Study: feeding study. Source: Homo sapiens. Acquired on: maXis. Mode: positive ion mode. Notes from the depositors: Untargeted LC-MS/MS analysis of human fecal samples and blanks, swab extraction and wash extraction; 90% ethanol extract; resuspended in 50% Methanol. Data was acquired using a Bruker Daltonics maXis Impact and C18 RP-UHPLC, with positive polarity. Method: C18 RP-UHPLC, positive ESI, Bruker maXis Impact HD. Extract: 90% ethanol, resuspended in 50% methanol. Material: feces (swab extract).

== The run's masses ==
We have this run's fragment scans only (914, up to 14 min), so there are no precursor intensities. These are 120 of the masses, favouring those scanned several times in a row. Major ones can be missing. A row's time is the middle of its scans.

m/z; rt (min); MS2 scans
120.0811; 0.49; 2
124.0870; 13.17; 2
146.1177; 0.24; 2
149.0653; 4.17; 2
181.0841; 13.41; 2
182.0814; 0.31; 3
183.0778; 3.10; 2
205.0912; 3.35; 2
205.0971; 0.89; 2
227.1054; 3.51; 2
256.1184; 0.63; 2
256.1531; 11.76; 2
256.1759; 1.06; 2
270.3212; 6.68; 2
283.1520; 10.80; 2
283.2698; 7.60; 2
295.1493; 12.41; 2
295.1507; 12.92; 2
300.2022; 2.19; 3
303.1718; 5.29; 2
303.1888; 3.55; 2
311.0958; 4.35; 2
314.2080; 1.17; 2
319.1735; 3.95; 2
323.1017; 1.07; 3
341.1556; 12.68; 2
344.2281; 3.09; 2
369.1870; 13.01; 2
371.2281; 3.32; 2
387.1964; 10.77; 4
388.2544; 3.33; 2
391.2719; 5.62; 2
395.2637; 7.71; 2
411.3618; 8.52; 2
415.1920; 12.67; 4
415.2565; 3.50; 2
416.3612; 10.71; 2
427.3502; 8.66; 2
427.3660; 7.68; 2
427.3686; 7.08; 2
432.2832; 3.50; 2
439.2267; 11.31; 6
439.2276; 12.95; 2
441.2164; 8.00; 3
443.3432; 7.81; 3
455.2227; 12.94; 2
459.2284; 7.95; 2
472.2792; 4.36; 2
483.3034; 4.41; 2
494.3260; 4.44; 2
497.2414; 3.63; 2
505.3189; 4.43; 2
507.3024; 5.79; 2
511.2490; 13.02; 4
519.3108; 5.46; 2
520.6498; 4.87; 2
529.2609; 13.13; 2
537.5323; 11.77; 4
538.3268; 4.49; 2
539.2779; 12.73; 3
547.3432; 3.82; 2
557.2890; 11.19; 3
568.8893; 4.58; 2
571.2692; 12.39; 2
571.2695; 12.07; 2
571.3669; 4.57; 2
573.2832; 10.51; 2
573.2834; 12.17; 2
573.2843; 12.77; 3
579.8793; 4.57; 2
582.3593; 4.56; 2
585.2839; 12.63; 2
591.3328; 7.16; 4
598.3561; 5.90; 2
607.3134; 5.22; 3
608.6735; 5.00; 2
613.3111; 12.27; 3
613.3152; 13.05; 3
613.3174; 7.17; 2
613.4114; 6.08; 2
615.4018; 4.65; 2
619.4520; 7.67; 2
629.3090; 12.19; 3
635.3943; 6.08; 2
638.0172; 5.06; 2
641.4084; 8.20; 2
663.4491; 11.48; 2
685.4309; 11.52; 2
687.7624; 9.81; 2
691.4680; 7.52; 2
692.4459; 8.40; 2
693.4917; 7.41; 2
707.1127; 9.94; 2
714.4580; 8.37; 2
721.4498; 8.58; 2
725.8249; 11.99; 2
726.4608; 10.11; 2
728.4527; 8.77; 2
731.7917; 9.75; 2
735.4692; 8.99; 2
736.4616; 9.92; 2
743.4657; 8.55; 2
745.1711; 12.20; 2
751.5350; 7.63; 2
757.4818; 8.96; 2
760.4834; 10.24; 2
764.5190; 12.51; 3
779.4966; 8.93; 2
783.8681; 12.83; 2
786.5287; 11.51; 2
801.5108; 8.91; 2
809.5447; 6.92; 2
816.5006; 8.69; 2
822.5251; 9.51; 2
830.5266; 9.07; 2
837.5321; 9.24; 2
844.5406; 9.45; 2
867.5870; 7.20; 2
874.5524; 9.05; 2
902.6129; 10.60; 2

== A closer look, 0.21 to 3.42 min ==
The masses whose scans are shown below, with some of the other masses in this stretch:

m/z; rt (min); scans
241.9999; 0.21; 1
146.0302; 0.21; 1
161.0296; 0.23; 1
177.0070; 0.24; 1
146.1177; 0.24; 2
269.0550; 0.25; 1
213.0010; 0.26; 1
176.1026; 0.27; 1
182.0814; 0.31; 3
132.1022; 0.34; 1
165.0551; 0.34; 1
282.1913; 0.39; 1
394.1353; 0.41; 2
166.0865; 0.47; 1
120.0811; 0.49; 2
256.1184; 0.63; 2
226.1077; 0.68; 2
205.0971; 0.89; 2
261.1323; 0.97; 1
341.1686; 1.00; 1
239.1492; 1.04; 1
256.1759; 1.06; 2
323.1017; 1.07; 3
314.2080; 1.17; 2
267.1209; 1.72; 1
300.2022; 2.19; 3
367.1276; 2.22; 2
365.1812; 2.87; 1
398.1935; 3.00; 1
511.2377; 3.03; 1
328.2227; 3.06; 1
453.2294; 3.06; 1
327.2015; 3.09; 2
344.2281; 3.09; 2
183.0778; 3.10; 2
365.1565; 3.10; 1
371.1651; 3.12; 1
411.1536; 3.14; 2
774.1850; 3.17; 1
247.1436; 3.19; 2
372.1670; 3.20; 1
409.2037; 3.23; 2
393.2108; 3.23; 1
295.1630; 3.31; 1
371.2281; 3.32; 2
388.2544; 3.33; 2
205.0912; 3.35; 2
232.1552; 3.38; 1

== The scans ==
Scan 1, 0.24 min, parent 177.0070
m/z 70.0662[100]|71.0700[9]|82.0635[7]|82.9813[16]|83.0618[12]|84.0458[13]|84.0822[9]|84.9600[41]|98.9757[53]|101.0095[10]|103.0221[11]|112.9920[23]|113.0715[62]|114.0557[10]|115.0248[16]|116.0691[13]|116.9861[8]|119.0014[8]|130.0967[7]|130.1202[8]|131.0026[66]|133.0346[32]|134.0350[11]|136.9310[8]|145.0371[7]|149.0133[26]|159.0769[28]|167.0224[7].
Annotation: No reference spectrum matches. No confident formula. Neutral losses: CO to 149.0133, CH2O2 to 131.0026, CH2O2 + H2O to 112.9920. By mass alone: 84.0458 C4H6NO+.

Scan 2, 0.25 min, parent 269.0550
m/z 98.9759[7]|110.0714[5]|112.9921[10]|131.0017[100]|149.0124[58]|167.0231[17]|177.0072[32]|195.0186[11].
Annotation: Likely metal adduct ion. (p = 0.70)

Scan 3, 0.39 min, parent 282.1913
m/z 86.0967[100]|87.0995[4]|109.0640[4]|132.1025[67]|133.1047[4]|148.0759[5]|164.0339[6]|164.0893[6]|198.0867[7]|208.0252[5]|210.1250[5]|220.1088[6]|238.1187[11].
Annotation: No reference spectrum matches. Tentative formulas, best first: C12H28NO6+, score 0.25. By mass alone: 86.0967 C5H12N+. Often a marker: 86.0967 (leucine or isoleucine immonium); isomers are possible.

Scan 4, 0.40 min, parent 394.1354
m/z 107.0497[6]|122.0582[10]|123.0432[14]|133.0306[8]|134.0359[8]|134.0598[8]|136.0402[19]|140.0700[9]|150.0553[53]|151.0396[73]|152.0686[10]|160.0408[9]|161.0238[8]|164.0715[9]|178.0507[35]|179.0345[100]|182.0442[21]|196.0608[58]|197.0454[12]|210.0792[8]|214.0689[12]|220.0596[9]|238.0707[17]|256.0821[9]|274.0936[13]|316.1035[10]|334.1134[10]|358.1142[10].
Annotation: [M+H]+ of C15H23NO11; a weak lead is CC(=O)NC1C(O)CC(O)(C(=O)O)OC1C(OC(C)=O)C(O)COC(C)=O or something close to it. (p = 0.50).
Fragment ions: 107.0497 = C7H7O+; 134.0598 = C8H8NO+; 136.0402 = C7H6NO2+; 140.0700 = C7H10NO2+; 150.0553 = C8H8NO2+; 151.0396 = C8H7O3+; 160.0408 = C9H6NO2+; 161.0238 = C9H5O3+; 164.0715 = C9H10NO2+; 178.0507 = C9H8NO3+; 179.0345 = C9H7O4+; 182.0442 = C8H8NO4+; 196.0608 = C9H10NO4+; 197.0454 = C9H9O5+; 256.0821 = C11H14NO6+; 274.0936 = C11H16NO7+; 316.1035 = C13H18NO8+ loss of C2H6O3; 334.1134 = C13H20NO9+ loss of C2H4O2; 358.1142 = C15H20NO9+ loss of 2 H2O
Possible structures for C15H23NO11 [M+H]+ (probability): CC(=O)NC1C(O)CC(O)(C(=O)O)OC1C(OC(C)=O)C(O)COC(C)=O, p=0.37; CC(=O)NC1C(O)CC(O)(C(=O)O)OC1C(O)C(COC(C)=O)OC(C)=O, p=0.14; CC(=O)NC(C(O)CC(=O)C(=O)O)C(O)C(OC(C)=O)C(O)COC(C)=O, p=0.06; CC(=O)NC(C(O)CC(=O)C(=O)O)C(O)C(O)C(COC(C)=O)OC(C)=O, p=0.04; not listed, p=0.39

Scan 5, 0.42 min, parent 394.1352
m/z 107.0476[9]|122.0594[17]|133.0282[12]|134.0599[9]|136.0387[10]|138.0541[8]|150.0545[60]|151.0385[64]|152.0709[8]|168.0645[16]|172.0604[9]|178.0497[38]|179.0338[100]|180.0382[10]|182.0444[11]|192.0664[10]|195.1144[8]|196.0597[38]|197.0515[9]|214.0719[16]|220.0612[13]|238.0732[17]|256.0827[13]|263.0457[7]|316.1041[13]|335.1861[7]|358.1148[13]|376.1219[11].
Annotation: [M+H]+ of C15H23NO11; a weak lead is CC(=O)NC1C(O)CC(O)(C(=O)O)OC1C(OC(C)=O)C(O)COC(C)=O or something close to it. (p = 0.50).
Fragment ions: 122.0594 = C7H8NO+; 133.0282 = C8H5O2+; 134.0599 = C8H8NO+; 136.0387 = C7H6NO2+; 138.0541 = C7H8NO2+; 150.0545 = C8H8NO2+; 151.0385 = C8H7O3+; 152.0709 = C8H10NO2+; 168.0645 = C8H10NO3+; 172.0604 = C7H10NO4+; 178.0497 = C9H8NO3+; 179.0338 = C9H7O4+; 182.0444 = C8H8NO4+; 192.0664 = C10H10NO3+; 196.0597 = C9H10NO4+; 214.0719 = C9H12NO5+; 256.0827 = C11H14NO6+; 316.1041 = C13H18NO8+ loss of C2H6O3; 358.1148 = C15H20NO9+ loss of 2 H2O; 376.1219 = C15H22NO10+ loss of H2O
Possible structures for C15H23NO11 [M+H]+ (probability): CC(=O)NC1C(O)CC(O)(C(=O)O)OC1C(OC(C)=O)C(O)COC(C)=O, p=0.37; CC(=O)NC1C(O)CC(O)(C(=O)O)OC1C(O)C(COC(C)=O)OC(C)=O, p=0.14; CC(=O)NC(C(O)CC(=O)C(=O)O)C(O)C(OC(C)=O)C(O)COC(C)=O, p=0.06; CC(=O)NC(C(O)CC(=O)C(=O)O)C(O)C(O)C(COC(C)=O)OC(C)=O, p=0.04; not listed, p=0.39

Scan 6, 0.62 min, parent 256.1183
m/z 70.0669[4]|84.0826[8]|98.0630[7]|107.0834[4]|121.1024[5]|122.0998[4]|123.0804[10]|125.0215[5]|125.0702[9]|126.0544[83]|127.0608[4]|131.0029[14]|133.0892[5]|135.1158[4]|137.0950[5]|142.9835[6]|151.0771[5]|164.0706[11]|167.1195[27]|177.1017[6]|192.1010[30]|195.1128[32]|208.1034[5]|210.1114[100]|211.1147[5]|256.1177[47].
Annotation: Tentative composition C12H18NO5+. (p = 0.67).
Fragment ions: 70.0669 = C4H8N+; 84.0826 = C5H10N+; 121.1024 = C9H13+; 126.0544 = C6H8NO2+; 135.1158 = C10H15+; 137.0950 = C9H13O+; 151.0771 = C9H11O2+; 164.0706 = C9H10NO2+ loss of C3H8O3; 192.1010 = C11H14NO2+ loss of CH2O2 + H2O; 210.1114 = C11H16NO3+ loss of CH2O2; 256.1177 = C12H18NO5+ precursor

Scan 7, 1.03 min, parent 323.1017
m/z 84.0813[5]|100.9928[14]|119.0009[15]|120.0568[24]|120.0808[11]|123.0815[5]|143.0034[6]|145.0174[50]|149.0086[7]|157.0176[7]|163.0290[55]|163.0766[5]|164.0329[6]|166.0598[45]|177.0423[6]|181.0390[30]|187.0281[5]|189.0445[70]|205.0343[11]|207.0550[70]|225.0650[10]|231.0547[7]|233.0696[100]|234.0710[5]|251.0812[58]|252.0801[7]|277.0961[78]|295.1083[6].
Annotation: Likely metal adduct ion. (p = 0.55)

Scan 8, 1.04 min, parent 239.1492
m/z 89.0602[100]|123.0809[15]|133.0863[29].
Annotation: [M+H]+ of C10H22O6, probably pentaethylene glycol, OCCOCCOCCOCCOCCO. (p = 0.78). Likely class: Organooxygen compounds.
Fragment ions: 89.0602 = C4H9O2+ (piece *CCOCCO); 133.0863 = C6H13O3+ (piece *CCOCCOCCO)
Possible structures for C10H22O6 [M+H]+ (probability): pentaethylene glycol, OCCOCCOCCOCCOCCO, p=0.78; not listed, p=0.22

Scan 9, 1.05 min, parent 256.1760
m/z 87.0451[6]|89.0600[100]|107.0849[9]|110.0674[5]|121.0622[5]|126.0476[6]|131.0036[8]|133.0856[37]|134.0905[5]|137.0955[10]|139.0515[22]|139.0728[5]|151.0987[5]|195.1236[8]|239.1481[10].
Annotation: Appears at about the same time as scan 8, and together they fit one molecule, C10H22O6, as [M+H]+ there and [M+NH4]+ here. So this ion is probably C10H26NO6+.
Fragment ions: 87.0451 = C4H7O2+; 89.0600 = C4H9O2+; 107.0849 = C8H11+; 133.0856 = C6H13O3+; 137.0955 = C9H13O+; 195.1236 = C8H19O5+ loss of C2H7NO; 239.1481 = C10H23O6+ loss of NH3
Possible structures for C10H22O6 [M+NH4]+ (probability): pentaethylene glycol, OCCOCCOCCOCCOCCO, p=0.44; not listed, p=0.56

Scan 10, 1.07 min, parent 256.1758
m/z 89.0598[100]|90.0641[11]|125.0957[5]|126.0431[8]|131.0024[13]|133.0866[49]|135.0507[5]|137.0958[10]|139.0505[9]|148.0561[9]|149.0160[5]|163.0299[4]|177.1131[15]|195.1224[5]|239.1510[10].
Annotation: Appears at about the same time as scan 8, and together they fit one molecule, C10H22O6, as [M+H]+ there and [M+NH4]+ here. [M+NH4]+ of C10H22O6, probably pentaethylene glycol, OCCOCCOCCOCCOCCO. (p = 0.84). Likely class: Organooxygen compounds.
Fragment ions: 89.0598 = C4H9O2+ (piece *CCOCCO); 125.0957 = C8H13O+; 133.0866 = C6H13O3+ (piece *CCOCCOCCO); 137.0958 = C9H13O+; 177.1131 = C8H17O4+ (piece *CCOCCOCCOCCO); 195.1224 = C8H19O5+ (piece *OCCOCCOCCOCCO); 239.1510 = C10H23O6+ loss of NH3
Possible structures for C10H22O6 [M+NH4]+ (probability): pentaethylene glycol, OCCOCCOCCOCCOCCO, p=0.84; not listed, p=0.16

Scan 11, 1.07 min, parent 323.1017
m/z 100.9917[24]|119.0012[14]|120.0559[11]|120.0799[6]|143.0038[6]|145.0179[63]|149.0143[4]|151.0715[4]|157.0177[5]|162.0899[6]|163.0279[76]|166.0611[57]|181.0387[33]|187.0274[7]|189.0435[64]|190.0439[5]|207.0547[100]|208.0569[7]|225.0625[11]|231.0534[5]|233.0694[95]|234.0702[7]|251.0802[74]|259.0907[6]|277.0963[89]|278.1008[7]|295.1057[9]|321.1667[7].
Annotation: Likely metal adduct ion. (p = 0.55)

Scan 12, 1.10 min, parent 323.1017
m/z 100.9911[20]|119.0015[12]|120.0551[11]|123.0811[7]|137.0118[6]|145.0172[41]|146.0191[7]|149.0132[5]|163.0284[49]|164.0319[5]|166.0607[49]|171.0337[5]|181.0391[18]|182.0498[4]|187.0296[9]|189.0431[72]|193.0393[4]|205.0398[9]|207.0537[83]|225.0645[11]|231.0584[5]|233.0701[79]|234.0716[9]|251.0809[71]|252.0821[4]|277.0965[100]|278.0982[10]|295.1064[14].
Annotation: Likely metal adduct ion. (p = 0.51)

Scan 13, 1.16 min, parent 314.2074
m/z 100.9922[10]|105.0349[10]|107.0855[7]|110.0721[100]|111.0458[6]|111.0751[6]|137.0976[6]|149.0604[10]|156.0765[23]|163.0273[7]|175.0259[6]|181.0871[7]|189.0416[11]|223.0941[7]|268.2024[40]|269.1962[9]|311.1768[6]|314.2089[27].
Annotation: Tentative composition C15H28N3O4+. (p = 0.85).
Fragment ions: 105.0349 = C7H5O+; 107.0855 = C8H11+; 110.0721 = C5H8N3+; 111.0458 = C6H7O2+; 137.0976 = C9H13O+; 149.0604 = C9H9O2+; 156.0765 = C6H10N3O2+; 181.0871 = C10H13O3+; 268.2024 = C14H26N3O2+ loss of CH2O2; 314.2089 = C15H28N3O4+ precursor

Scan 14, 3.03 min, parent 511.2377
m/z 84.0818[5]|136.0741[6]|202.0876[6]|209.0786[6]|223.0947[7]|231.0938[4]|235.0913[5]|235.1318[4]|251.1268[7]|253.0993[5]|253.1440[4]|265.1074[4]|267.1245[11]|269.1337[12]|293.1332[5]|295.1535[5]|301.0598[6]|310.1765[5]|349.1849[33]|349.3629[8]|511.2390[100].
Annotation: C21H36N4NaO9+; most likely C21H36N4O9 as [M+Na]+. No structure assigned. Another ion of the same compound would help confirm this. (p = 0.84).
Fragment ions: 84.0818 = C5H10N+; 136.0741 = C6H11NNaO+; 202.0876 = C12H12NO2+; 511.2390 = C21H36N4NaO9+ precursor

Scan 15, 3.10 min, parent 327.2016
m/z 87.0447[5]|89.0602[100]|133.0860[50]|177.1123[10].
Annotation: C14H30O8, seen as [M+H]+; assigned to heptaethylene glycol, OCCOCCOCCOCCOCCOCCOCCO. (p = 0.99). Likely class: Organooxygen compounds.
Fragment ions: 87.0447 = C4H7O2+; 89.0602 = C4H9O2+ (piece *CCOCCO); 133.0860 = C6H13O3+ (piece *CCOCCOCCO); 177.1123 = C8H17O4+ (piece *CCOCCOCCOCCO)
Possible structures for C14H30O8 [M+H]+ (probability): heptaethylene glycol, OCCOCCOCCOCCOCCOCCOCCO, p=0.99; not listed, p=0.01

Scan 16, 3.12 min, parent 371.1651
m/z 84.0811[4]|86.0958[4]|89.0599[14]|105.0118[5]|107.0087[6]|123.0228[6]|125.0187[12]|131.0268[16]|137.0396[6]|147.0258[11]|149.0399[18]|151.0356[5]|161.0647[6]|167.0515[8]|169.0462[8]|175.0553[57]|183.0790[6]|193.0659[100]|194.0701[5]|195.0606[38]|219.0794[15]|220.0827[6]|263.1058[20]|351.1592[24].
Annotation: Comes out with scan 15, and the two masses fit one molecule, C14H30O8, as [M+H]+ there and [M+2Na-H]+ here. Going by this scan only: Tentative composition C18H22F2N4NaO+. Another ion of the same compound would help confirm this. (p = 0.62).
Fragment ions: 84.0811 = C5H10N+; 86.0958 = C5H12N+; 147.0258 = C9H4FO+; 151.0356 = C9H5F2+; 161.0647 = C5H7F2N4+; 193.0659 = C14H9O+; 219.0794 = C14H12NaO+; 263.1058 = C11H14F2N4Na+; 351.1592 = C18H21FN4NaO+ loss of HF

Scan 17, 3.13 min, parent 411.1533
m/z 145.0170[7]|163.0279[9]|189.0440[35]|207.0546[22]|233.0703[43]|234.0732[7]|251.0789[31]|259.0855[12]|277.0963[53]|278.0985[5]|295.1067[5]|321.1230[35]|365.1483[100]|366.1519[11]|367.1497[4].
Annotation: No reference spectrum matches. Tentative formulas, best first: C20H24N2NaO6+, score 0.14. Neutral losses: CH2O2 to 365.1483.

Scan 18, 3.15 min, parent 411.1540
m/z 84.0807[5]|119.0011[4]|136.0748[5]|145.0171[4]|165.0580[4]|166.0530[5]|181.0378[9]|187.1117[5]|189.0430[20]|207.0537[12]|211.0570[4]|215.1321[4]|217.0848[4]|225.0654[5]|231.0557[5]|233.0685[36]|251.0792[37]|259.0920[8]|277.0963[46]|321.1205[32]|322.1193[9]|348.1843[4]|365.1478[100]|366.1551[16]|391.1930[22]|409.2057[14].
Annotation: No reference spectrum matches. Tentative formulas, best first: C22H23N2O6+, score 0.56. If right, neutral C22H22N2O6, [M+H]+. Assuming C22H23N2O6+: peaks explained: 365.1478 C21H21N2O4+, 277.0963 C17H13N2O2+, 259.0920 C10H15N2O6+, 225.0654 C13H9N2O2+, 187.1117 C13H15O+, 136.0748 C8H10NO+, 84.0807 C5H10N+. Neutral losses: CH2O2 to 365.1478.

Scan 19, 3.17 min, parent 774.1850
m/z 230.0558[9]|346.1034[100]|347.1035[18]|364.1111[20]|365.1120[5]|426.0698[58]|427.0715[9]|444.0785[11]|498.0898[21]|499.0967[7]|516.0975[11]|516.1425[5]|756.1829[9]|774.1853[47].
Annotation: [M+H]+ of C29H36N5O18P; best candidate, uncertain: CC(OP(=O)(O)OCC(O)C(O)C(O)Cn1c2cc(=O)ccc-2cc2c(O)nc(O)nc21)C(=O)NC(CCC(=O)NC(CCC(=O)O)C(=O)O)C(=O)O. (p = 0.57). Likely class: Carboxylic acids and derivatives.
Fragment ions: 756.1829 = C29H35N5O17P+ loss of H2O; 774.1853 = C29H37N5O18P+ precursor
Possible structures for C29H36N5O18P [M+H]+ (probability): CC(OP(=O)(O)OCC(O)C(O)C(O)Cn1c2cc(=O)ccc-2cc2c(O)nc(O)nc21)C(=O)NC(CCC(=O)NC(CCC(=O)O)C(=O)O)C(=O)O, p=0.57; not listed, p=0.43

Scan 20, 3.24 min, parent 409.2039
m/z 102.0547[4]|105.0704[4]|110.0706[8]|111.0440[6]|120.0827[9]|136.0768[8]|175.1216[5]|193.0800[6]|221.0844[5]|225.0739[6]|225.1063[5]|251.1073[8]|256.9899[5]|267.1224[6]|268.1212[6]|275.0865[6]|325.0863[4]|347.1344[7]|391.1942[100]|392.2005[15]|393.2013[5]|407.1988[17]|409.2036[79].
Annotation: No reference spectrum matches. No confident formula. Neutral losses: H2O to 391.1942.

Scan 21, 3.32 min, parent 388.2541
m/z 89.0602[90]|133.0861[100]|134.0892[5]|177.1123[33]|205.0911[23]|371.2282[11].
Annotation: Ion formula C16H38NO9+; adduct and structure open. (p = 0.99). Likely class: Organooxygen compounds.
Fragment ions: 89.0602 = C4H9O2+; 133.0861 = C6H13O3+; 177.1123 = C8H17O4+; 371.2282 = C16H35O9+ loss of NH3

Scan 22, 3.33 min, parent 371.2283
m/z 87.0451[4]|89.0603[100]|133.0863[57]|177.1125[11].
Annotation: C16H34O9, seen as [M+H]+; assigned to Octaethylene glycol, OCCOCCOCCOCCOCCOCCOCCOCCO. (p = 0.92). Likely class: Organooxygen compounds.
Fragment ions: 87.0451 = C4H7O2+; 89.0603 = C4H9O2+ (piece *CCOCCO); 133.0863 = C6H13O3+ (piece *CCOCCOCCO); 177.1125 = C8H17O4+ (piece *CCOCCOCCOCCO)
Possible structures for C16H34O9 [M+H]+ (probability): Octaethylene glycol, OCCOCCOCCOCCOCCOCCOCCOCCO, p=0.92; not listed, p=0.08

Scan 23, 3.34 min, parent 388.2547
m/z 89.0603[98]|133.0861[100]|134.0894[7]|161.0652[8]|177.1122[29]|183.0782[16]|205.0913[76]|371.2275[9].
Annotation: Appears at about the same time as scan 22, and the two masses fit one molecule, C16H34O9, as [M+H]+ there and [M+NH4]+ here. [M+NH4]+ of C16H34O9, probably Octaethylene glycol, OCCOCCOCCOCCOCCOCCOCCOCCO. (p = 0.83). Likely class: Organooxygen compounds.
Fragment ions: 89.0603 = C4H9O2+ (piece *CCOCCO); 133.0861 = C6H13O3+ (piece *CCOCCOCCO); 177.1122 = C8H17O4+ (piece *CCOCCOCCOCCO); 371.2275 = C16H35O9+ loss of NH3
Possible structures for C16H34O9 [M+NH4]+ (probability): Octaethylene glycol, OCCOCCOCCOCCOCCOCCOCCOCCO, p=0.83; not listed, p=0.17

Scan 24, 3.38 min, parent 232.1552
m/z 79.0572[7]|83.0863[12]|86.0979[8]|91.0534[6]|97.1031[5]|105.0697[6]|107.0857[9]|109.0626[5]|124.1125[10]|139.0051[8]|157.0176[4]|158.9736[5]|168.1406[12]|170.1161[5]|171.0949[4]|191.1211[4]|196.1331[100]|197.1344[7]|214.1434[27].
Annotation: Ion formula C11H22NO4+; adduct and structure open. (p = 1.00).
Fragment ions: 83.0863 = C6H11+; 86.0979 = C5H12N+; 91.0534 = C7H7+; 97.1031 = C7H13+; 105.0697 = C8H9+; 107.0857 = C8H11+; 124.1125 = C8H14N+; 196.1331 = C11H18NO2+ loss of 2 H2O; 214.1434 = C11H20NO3+ loss of H2O

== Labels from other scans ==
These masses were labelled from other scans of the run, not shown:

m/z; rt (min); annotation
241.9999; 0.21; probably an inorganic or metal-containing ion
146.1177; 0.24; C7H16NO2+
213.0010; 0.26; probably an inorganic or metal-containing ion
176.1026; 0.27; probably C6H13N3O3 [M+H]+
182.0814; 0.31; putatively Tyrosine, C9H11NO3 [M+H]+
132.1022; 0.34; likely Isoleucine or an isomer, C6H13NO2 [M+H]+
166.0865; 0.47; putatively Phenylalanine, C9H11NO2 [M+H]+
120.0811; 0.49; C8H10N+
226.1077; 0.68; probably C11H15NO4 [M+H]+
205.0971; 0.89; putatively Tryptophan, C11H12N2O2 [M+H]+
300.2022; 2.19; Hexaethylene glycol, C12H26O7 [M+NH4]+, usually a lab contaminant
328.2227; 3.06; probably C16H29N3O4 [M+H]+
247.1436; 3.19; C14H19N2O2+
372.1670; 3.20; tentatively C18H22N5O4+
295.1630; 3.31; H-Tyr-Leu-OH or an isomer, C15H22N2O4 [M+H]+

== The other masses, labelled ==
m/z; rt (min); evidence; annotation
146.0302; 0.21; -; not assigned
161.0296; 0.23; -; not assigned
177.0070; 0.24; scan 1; not assigned
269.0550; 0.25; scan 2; probably a metal adduct ion
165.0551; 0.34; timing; probably [M+H-NH3]+ of the molecule that gives 182.0814 (putatively Tyrosine)
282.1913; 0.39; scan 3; not assigned
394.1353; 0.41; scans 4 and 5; tentatively CC(=O)NC1C(O)CC(O)(C(=O)O)OC1C(OC(C)=O)C(O)COC(C)=O or an isomer, C15H23NO11 [M+H]+
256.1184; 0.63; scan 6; tentatively C12H18NO5+
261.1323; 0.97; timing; probably [M+Na]+ of the molecule that gives 239.1492 (likely pentaethylene glycol), usually a lab contaminant
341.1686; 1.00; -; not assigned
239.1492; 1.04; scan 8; likely pentaethylene glycol, C10H22O6 [M+H]+, usually a lab contaminant
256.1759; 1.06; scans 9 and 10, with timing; probably [M+NH4]+ of the molecule that gives 239.1492 (likely pentaethylene glycol), usually a lab contaminant
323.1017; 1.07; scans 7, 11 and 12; probably a metal adduct ion
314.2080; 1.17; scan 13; tentatively C15H28N3O4+
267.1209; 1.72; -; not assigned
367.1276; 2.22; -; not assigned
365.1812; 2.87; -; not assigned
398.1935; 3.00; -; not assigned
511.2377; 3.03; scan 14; probably C21H36N4O9 [M+Na]+
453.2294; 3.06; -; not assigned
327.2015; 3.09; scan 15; heptaethylene glycol, C14H30O8 [M+H]+, usually a lab contaminant
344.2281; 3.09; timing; probably [M+NH4]+ of the molecule that gives 327.2015 (heptaethylene glycol), usually a lab contaminant
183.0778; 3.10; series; probably an ethoxylated polymer, one of a series with steps of C2H4O
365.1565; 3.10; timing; probably [M+K]+ of the molecule that gives 327.2015 (heptaethylene glycol), usually a lab contaminant
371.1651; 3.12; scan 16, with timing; tentatively C18H22F2N4NaO+, though it may just be [M+2Na-H]+ of the molecule that gives 327.2015 (heptaethylene glycol), usually a lab contaminant
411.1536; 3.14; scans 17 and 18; not assigned
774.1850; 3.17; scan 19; tentatively CC(OP(=O)(O)OCC(O)C(O)C(O)Cn1c2cc(=O)ccc-2cc2c(O)nc(O)nc21)C(=O)NC(CCC(=O)NC(CCC(=O)O)C(=O)O)C(=O)O, C29H36N5O18P [M+H]+
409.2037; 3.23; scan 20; not assigned
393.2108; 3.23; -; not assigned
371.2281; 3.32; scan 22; Octaethylene glycol, C16H34O9 [M+H]+, usually a lab contaminant
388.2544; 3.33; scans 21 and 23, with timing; probably [M+NH4]+ of the molecule that gives 371.2281 (Octaethylene glycol), usually a lab contaminant
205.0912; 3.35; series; probably an ethoxylated polymer, one of a series with steps of C2H4O
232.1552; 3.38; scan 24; C11H22NO4+

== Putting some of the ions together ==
- At 0.31 min, 2 masses probably come from one molecule, putatively Tyrosine (C9H11NO3): 182.0814 [M+H]+ and 165.0551 [M+H-NH3]+.
- At 1.04 min, 3 masses probably come from one molecule, likely pentaethylene glycol (C10H22O6), usually a lab contaminant: 239.1492 [M+H]+, 261.1323 [M+Na]+ and 256.1759 [M+NH4]+.
- At 3.09 min, 3 masses probably come from one molecule, heptaethylene glycol (C14H30O8), usually a lab contaminant: 327.2015 [M+H]+, 344.2281 [M+NH4]+ and 365.1565 [M+K]+.
- At 3.32 min, 2 masses probably come from one molecule, Octaethylene glycol (C16H34O9), usually a lab contaminant: 371.2281 [M+H]+ and 388.2544 [M+NH4]+.